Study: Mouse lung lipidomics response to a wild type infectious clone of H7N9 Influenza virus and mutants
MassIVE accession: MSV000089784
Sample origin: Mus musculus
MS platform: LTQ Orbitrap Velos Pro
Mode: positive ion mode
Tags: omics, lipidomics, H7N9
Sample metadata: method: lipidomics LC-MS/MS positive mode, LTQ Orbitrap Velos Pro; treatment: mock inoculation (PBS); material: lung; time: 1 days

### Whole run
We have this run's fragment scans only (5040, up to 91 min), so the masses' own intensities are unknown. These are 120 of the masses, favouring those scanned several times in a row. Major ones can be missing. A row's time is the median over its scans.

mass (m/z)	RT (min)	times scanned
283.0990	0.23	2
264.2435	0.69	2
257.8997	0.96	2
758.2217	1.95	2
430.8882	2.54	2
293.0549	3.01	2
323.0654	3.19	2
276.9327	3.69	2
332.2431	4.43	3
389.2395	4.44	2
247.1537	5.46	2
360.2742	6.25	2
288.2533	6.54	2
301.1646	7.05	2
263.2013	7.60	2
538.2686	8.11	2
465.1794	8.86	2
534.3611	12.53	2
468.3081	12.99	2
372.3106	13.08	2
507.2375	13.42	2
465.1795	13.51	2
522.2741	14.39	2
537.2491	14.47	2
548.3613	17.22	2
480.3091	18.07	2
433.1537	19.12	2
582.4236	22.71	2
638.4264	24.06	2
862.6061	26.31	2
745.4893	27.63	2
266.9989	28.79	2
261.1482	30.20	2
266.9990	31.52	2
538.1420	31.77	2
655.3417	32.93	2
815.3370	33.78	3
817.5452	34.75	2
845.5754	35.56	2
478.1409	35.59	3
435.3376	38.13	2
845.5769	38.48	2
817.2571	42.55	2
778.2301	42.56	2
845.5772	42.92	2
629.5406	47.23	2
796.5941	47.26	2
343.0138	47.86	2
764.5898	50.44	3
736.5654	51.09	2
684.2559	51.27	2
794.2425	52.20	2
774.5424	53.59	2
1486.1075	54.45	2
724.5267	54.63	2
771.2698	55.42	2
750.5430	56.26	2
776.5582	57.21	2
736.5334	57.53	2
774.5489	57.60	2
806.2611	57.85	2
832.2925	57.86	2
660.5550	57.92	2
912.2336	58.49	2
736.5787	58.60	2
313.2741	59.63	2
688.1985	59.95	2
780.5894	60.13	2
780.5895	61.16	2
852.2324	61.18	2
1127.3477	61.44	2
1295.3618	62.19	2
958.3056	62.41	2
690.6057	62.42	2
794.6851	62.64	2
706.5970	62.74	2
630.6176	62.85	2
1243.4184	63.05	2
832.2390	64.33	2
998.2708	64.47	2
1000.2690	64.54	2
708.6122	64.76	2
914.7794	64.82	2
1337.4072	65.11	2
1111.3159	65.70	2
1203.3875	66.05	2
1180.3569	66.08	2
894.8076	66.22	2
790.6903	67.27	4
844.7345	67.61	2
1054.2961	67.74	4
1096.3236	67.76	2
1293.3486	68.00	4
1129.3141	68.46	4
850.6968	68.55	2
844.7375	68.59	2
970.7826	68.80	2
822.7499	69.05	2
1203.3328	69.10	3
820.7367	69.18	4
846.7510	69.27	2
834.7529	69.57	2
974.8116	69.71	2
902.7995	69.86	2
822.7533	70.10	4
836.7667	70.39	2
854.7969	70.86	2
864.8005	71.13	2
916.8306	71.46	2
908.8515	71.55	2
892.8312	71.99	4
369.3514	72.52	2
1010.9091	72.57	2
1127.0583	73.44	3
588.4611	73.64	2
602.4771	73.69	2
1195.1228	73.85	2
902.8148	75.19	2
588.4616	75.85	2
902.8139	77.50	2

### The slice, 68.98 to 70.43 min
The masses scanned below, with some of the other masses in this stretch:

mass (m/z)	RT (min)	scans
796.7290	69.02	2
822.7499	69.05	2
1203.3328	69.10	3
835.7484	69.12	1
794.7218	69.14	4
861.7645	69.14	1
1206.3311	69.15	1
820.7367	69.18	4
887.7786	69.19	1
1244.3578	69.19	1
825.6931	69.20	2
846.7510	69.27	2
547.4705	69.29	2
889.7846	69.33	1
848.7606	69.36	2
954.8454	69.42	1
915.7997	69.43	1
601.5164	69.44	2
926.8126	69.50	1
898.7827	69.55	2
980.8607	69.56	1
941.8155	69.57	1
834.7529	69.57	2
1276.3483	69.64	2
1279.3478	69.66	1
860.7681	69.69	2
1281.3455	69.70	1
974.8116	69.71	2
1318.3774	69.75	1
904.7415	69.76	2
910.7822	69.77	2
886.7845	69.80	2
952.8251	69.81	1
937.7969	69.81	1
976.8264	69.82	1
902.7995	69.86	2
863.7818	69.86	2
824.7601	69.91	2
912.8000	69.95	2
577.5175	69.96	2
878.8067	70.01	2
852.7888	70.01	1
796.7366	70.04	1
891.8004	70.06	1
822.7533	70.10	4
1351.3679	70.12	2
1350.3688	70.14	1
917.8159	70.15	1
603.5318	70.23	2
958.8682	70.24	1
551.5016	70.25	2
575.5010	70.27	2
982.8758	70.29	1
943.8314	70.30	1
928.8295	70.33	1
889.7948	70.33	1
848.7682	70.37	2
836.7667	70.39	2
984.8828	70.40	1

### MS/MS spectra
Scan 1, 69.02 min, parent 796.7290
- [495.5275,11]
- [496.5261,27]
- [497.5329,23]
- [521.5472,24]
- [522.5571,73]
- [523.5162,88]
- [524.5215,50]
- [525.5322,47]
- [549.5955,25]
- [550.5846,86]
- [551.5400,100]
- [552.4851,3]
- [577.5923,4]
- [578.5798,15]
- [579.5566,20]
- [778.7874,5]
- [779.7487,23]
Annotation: Tentative composition C49H96NO6+. The selected precursor is its M+2 isotope peak.

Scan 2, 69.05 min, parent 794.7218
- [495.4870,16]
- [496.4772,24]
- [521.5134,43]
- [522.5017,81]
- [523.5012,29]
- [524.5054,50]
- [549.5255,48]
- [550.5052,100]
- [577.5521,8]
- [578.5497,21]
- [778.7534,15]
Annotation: Tentative composition C49H96NO6+.

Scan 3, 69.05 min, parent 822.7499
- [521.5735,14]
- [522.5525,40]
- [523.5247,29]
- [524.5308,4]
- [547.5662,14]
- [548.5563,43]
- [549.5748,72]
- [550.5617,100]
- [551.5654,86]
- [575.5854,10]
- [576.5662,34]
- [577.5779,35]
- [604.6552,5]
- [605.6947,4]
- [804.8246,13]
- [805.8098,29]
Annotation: Tentative composition C51H100NO6+. A better scan would help confirm this.

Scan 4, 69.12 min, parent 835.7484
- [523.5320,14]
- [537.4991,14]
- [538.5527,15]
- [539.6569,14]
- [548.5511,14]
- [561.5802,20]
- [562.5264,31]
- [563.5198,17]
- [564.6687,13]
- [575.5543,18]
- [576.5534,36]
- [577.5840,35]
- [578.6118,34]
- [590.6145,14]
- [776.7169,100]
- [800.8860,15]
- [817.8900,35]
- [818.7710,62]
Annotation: Tentative composition C51H99N2O6+. This ion alone may not settle the call.

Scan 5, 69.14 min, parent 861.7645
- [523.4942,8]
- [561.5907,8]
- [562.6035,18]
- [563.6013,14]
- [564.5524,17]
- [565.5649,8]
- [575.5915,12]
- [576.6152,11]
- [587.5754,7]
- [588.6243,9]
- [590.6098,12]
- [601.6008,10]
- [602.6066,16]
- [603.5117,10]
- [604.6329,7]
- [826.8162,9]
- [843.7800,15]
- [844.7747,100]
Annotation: The ion is C53H101N2O6+. This ion alone may not settle the call.

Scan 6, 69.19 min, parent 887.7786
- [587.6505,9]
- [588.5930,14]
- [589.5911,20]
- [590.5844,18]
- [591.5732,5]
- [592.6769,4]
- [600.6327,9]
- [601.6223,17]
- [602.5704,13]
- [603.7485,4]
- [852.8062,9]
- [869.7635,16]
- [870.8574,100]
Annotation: The ion is C55H103N2O6+. This ion alone may not settle the call.

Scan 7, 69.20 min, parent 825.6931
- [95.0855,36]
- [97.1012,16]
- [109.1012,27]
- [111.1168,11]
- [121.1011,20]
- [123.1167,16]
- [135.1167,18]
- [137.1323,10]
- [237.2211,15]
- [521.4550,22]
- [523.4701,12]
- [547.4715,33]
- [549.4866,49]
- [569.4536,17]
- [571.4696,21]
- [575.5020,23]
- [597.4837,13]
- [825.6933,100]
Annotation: C51H94NaO6+; most likely C51H94O6 as [M+Na]+. No structure assigned. Confidence 0.89. Class: Glycerolipids.
Peak formulas, by exact mass: m/z 95.0855 C7H11+ | m/z 97.1012 C7H13+ | m/z 109.1012 C8H13+ | m/z 111.1168 C8H15+ | m/z 121.1011 C9H13+ | m/z 123.1167 C9H15+ | m/z 135.1167 C10H15+ | m/z 137.1323 C10H17+ | m/z 237.2211 C16H29O+ | m/z 569.4536 C35H62NaO4+ | m/z 571.4696 C35H64NaO4+ | m/z 597.4837 C37H66NaO4+ | m/z 825.6933 precursor

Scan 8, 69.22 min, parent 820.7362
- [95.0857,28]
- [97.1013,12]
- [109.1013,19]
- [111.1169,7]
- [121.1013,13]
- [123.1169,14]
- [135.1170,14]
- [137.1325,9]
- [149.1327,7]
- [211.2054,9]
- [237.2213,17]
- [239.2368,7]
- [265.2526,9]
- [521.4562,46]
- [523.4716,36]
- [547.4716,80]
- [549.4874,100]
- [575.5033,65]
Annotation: Appears at about the same time as scan 7, and the two masses fit one molecule, C51H94O6, as [M+Na]+ there and [M+NH4]+ here. triacylglycerol; TG 48:2; C51H94O6; [M+NH4]+. Only the total of carbons and double bonds is known.
Peak formulas, by exact mass: m/z 95.0857 C7H11+ | m/z 97.1013 C7H13+ | m/z 109.1013 C8H13+ | m/z 111.1169 C8H15+ | m/z 121.1013 C9H13+ | m/z 123.1169 C9H15+ | m/z 135.1170 C10H15+ | m/z 137.1325 C10H17+ | m/z 149.1327 C11H17+ | m/z 211.2054 C14H27O+ | m/z 237.2213 C16H29O+ | m/z 239.2368 C16H31O+ | m/z 265.2526 C18H33O+ | m/z 521.4562 C33H61O4+ | m/z 523.4716 C33H63O4+ | m/z 547.4716 C35H63O4+ | m/z 549.4874 C35H65O4+ | m/z 575.5033 C37H67O4+

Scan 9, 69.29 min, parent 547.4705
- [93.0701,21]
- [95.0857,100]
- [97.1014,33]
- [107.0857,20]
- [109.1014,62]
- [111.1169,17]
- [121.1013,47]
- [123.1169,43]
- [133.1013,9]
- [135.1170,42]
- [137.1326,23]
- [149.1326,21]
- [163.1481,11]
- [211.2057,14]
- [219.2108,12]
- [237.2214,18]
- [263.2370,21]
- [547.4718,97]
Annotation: The ion is C35H63O4+. Confidence 0.97. Class: Glycerolipids.
Peak formulas, by exact mass: m/z 93.0701 C7H9+ | m/z 95.0857 C7H11+ | m/z 97.1014 C7H13+ | m/z 107.0857 C8H11+ | m/z 109.1014 C8H13+ | m/z 111.1169 C8H15+ | m/z 121.1013 C9H13+ | m/z 123.1169 C9H15+ | m/z 133.1013 C10H13+ | m/z 135.1170 C10H15+ | m/z 137.1326 C10H17+ | m/z 149.1326 C11H17+ | m/z 163.1481 C12H19+ | m/z 211.2057 C14H27O+ | m/z 219.2108 C16H27+ | m/z 237.2214 C16H29O+ | m/z 263.2370 C18H31O+ | m/z 547.4718 precursor

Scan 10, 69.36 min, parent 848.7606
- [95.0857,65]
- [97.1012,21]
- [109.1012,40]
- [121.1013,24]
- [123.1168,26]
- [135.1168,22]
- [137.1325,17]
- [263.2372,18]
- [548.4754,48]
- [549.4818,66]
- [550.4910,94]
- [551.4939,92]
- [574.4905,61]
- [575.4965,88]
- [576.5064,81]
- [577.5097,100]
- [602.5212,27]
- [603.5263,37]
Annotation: Tentative composition C53H100NO6+. The selected precursor is its M+2 isotope peak.

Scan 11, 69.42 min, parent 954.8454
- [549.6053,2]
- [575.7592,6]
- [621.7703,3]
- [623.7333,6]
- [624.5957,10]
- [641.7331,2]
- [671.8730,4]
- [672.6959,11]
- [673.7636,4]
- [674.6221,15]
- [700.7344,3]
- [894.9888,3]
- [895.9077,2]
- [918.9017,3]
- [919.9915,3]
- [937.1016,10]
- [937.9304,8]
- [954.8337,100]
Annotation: Tentative composition C61H112NO6+.

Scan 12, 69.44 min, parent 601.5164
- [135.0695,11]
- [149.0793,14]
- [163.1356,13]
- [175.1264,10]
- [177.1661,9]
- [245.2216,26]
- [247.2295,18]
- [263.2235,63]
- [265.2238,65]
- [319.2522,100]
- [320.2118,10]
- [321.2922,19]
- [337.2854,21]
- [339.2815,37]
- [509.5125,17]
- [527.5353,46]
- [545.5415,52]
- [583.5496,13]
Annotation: Tentative composition C39H69O4+. A better scan would help confirm this. Some main peaks are unassigned, so the spectrum may be mixed.

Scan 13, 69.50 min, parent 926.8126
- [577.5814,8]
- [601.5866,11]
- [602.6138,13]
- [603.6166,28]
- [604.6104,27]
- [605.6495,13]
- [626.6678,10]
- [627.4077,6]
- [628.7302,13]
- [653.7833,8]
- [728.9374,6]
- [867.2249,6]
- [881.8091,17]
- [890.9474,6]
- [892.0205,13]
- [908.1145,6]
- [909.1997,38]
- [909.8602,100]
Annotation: Tentative composition C59H108NO6+. A better scan would help confirm this.

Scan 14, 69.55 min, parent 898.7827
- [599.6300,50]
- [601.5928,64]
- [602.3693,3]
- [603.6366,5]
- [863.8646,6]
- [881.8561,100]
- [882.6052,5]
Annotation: The ion is C57H104NO6+. A better scan would help confirm this.

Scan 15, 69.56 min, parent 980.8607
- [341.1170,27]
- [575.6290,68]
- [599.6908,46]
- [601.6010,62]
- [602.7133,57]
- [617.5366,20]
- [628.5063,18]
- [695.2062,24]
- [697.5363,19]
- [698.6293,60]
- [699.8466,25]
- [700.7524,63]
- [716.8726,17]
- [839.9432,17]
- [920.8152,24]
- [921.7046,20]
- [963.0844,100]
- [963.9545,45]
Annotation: Tentative composition C63H114NO6+.

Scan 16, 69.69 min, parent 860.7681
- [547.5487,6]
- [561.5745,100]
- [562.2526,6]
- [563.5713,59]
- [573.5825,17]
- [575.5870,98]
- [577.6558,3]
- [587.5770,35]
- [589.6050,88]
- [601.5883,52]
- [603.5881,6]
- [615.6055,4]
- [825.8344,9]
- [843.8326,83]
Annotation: The ion is C54H102NO6+. A better scan would help confirm this.

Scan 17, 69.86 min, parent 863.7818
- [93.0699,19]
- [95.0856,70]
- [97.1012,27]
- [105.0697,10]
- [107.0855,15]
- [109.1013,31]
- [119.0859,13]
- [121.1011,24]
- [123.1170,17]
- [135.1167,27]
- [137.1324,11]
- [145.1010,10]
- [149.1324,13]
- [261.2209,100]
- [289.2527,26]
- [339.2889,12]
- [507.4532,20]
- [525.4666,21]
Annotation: By mass alone: 149.1324 C11H17+, 145.1010 C11H13+, 137.1324 C10H17+, 135.1167 C10H15+, 123.1170 C9H15+, 121.1011 C9H13+, 119.0859 C9H11+, 109.1013 C8H13+, 107.0855 C8H11+, 105.0697 C8H9+, 97.1012 C7H13+, 95.0856 C7H11+, 93.0699 C7H9+.

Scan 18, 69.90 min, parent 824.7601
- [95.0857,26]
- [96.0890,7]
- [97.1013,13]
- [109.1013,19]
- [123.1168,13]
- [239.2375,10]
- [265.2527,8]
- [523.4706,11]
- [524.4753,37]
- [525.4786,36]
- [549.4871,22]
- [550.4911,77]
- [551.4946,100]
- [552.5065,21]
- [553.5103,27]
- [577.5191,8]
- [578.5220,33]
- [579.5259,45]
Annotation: By mass alone: 123.1168 C9H15+, 109.1013 C8H13+, 97.1013 C7H13+, 95.0857 C7H11+.

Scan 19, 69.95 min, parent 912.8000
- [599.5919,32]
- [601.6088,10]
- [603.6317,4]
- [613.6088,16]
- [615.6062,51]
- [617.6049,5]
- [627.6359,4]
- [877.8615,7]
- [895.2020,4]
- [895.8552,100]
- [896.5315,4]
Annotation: Tentative composition C58H106NO6+. Some main peaks are unassigned, so the spectrum may be mixed.

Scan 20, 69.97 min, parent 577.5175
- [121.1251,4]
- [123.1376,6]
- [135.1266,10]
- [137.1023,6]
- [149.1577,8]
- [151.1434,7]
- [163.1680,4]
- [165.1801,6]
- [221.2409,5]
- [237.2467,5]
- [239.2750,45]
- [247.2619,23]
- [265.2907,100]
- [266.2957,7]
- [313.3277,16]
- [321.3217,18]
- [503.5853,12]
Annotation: The ion is C37H69O4+. A better scan would help confirm this.

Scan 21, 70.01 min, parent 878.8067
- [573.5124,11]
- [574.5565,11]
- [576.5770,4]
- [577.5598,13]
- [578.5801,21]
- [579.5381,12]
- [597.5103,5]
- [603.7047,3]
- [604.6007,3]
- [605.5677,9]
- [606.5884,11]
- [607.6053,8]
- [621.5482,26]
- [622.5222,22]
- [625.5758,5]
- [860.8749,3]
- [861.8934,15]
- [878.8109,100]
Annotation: Tentative composition C55H106NO6+. The selected precursor is its M+2 isotope peak.

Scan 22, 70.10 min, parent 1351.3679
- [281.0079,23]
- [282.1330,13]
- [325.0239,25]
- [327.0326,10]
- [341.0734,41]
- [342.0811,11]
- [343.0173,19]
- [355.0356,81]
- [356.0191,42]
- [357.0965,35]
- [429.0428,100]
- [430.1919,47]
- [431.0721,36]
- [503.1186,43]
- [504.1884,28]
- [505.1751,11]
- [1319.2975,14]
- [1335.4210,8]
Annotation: Reads as siloxane background ion. A better scan would help confirm this. Confidence 0.93.

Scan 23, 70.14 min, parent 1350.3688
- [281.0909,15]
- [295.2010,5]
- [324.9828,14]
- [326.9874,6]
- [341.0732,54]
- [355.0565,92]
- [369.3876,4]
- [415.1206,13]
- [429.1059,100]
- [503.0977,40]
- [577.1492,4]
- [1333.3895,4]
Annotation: Reads as siloxane background ion. A better scan would help confirm this. Confidence 0.93.

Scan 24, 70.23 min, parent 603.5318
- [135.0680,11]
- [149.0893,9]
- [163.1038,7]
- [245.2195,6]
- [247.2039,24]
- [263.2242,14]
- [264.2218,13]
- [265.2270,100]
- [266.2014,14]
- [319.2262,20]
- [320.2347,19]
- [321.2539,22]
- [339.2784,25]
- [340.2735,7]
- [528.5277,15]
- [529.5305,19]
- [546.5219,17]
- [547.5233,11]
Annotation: The ion is C39H71O4+. A better scan would help confirm this.

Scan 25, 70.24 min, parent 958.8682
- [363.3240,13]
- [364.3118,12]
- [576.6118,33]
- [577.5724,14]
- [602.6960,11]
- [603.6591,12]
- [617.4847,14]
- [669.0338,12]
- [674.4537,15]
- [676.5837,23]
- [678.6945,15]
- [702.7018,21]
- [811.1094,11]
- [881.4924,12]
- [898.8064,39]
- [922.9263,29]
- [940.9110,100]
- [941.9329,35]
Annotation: Tentative composition C61H114NO6+. The selected precursor is its M+2 isotope peak.

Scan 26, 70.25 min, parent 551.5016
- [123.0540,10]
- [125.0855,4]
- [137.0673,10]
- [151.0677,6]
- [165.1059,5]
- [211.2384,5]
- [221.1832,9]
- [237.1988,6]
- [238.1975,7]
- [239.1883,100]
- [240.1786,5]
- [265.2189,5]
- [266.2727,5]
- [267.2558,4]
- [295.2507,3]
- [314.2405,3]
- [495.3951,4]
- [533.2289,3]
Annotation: The ion is C35H67O4+. A better scan would help confirm this.

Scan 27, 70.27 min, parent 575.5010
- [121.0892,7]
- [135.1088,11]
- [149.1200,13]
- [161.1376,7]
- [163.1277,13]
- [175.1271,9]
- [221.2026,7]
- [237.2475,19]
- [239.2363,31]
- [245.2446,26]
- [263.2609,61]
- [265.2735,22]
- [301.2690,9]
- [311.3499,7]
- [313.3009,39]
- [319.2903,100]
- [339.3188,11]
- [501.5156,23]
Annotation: The ion is C37H67O4+. A better scan would help confirm this. Some main peaks are unassigned, so the spectrum may be mixed.

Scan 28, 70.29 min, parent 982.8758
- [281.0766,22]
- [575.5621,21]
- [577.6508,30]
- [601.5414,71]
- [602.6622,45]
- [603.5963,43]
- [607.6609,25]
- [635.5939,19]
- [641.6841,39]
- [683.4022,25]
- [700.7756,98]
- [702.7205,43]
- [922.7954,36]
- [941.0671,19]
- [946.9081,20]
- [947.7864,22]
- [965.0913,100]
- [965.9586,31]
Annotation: Tentative composition C63H116NO6+.

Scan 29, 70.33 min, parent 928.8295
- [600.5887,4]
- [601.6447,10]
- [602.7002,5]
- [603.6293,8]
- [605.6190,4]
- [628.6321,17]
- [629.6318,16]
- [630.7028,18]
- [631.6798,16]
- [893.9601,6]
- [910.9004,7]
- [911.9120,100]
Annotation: Tentative composition C59H110NO6+. Some main peaks are unassigned, so the spectrum may be mixed.

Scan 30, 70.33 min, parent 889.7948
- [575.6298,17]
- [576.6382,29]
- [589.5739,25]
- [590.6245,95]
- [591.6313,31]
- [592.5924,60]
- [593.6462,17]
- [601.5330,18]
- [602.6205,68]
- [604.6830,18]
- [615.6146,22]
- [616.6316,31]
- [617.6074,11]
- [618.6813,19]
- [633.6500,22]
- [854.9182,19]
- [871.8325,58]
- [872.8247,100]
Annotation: The ion is C55H105N2O6+. This ion alone may not settle the call.

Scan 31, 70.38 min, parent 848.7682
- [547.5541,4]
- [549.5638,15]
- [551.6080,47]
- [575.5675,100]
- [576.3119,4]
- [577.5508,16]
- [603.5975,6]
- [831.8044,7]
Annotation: Tentative composition C53H102NO6+.

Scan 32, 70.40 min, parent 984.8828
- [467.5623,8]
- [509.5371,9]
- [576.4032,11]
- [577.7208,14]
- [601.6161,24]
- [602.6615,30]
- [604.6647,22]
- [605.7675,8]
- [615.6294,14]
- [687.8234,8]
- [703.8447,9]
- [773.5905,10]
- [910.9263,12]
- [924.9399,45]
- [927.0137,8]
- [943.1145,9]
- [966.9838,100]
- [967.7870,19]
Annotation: Tentative composition C63H116NO6+. The selected precursor is its M+2 isotope peak.

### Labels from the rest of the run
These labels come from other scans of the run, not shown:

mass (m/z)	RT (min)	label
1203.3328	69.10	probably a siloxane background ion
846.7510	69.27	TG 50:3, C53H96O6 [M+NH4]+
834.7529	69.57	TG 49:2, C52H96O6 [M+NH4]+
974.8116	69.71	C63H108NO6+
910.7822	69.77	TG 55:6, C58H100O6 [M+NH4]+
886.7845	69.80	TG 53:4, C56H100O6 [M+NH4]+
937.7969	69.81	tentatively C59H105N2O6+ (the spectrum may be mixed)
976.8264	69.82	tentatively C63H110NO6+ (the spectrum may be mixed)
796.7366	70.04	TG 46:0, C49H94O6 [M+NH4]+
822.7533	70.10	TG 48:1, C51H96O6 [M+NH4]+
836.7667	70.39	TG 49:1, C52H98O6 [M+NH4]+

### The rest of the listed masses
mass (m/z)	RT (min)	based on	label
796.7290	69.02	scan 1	perhaps an isotope peak of C49H96NO6+
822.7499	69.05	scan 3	tentatively C51H100NO6+
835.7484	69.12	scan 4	tentatively C51H99N2O6+
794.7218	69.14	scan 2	tentatively C49H96NO6+
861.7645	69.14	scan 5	probably C53H101N2O6+
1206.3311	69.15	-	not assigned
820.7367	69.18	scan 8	TG 48:2, C51H94O6 [M+NH4]+
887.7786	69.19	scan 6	probably C55H103N2O6+
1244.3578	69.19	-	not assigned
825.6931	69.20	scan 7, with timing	probably [M+Na]+ of the molecule that gives 820.7367 (TG 48:2)
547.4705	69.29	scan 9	C35H63O4+
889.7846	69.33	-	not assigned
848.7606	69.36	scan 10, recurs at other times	perhaps an isotope peak of C53H100NO6+ (perhaps background, or a peak's tail)
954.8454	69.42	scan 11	tentatively C61H112NO6+
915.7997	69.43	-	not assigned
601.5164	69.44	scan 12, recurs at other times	tentatively C39H69O4+ (the spectrum may be mixed) (perhaps background, or a peak's tail)
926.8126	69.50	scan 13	tentatively C59H108NO6+
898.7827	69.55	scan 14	probably C57H104NO6+
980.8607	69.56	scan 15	tentatively C63H114NO6+
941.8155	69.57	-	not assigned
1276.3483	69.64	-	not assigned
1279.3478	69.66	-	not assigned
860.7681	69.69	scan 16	probably C54H102NO6+
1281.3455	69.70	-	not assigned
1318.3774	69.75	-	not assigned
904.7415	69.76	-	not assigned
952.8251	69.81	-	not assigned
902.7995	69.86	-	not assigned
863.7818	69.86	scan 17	not assigned
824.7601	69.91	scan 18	not assigned
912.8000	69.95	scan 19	tentatively C58H106NO6+ (the spectrum may be mixed)
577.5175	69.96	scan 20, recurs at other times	probably C37H69O4+ (perhaps background, or a peak's tail)
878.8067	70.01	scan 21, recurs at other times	perhaps an isotope peak of C55H106NO6+ (perhaps background, or a peak's tail)
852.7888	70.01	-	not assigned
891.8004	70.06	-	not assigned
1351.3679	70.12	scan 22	probably a siloxane background ion
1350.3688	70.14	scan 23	probably a siloxane background ion
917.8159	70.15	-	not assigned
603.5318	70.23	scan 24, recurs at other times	probably C39H71O4+ (perhaps background, or a peak's tail)
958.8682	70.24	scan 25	perhaps an isotope peak of C61H114NO6+
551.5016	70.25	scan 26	probably C35H67O4+
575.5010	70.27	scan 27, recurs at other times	probably C37H67O4+ (the spectrum may be mixed) (perhaps background, or a peak's tail)
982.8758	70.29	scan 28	tentatively C63H116NO6+
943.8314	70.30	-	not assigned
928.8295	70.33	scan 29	tentatively C59H110NO6+ (the spectrum may be mixed)
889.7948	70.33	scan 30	probably C55H105N2O6+
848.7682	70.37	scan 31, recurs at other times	tentatively C53H102NO6+ (perhaps background, or a peak's tail)
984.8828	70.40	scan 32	perhaps an isotope peak of C63H116NO6+

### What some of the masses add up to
- At 69.18 min, 2 masses probably come from one molecule, TG 48:2 (C51H94O6): 820.7367 [M+NH4]+ and 825.6931 [M+Na]+.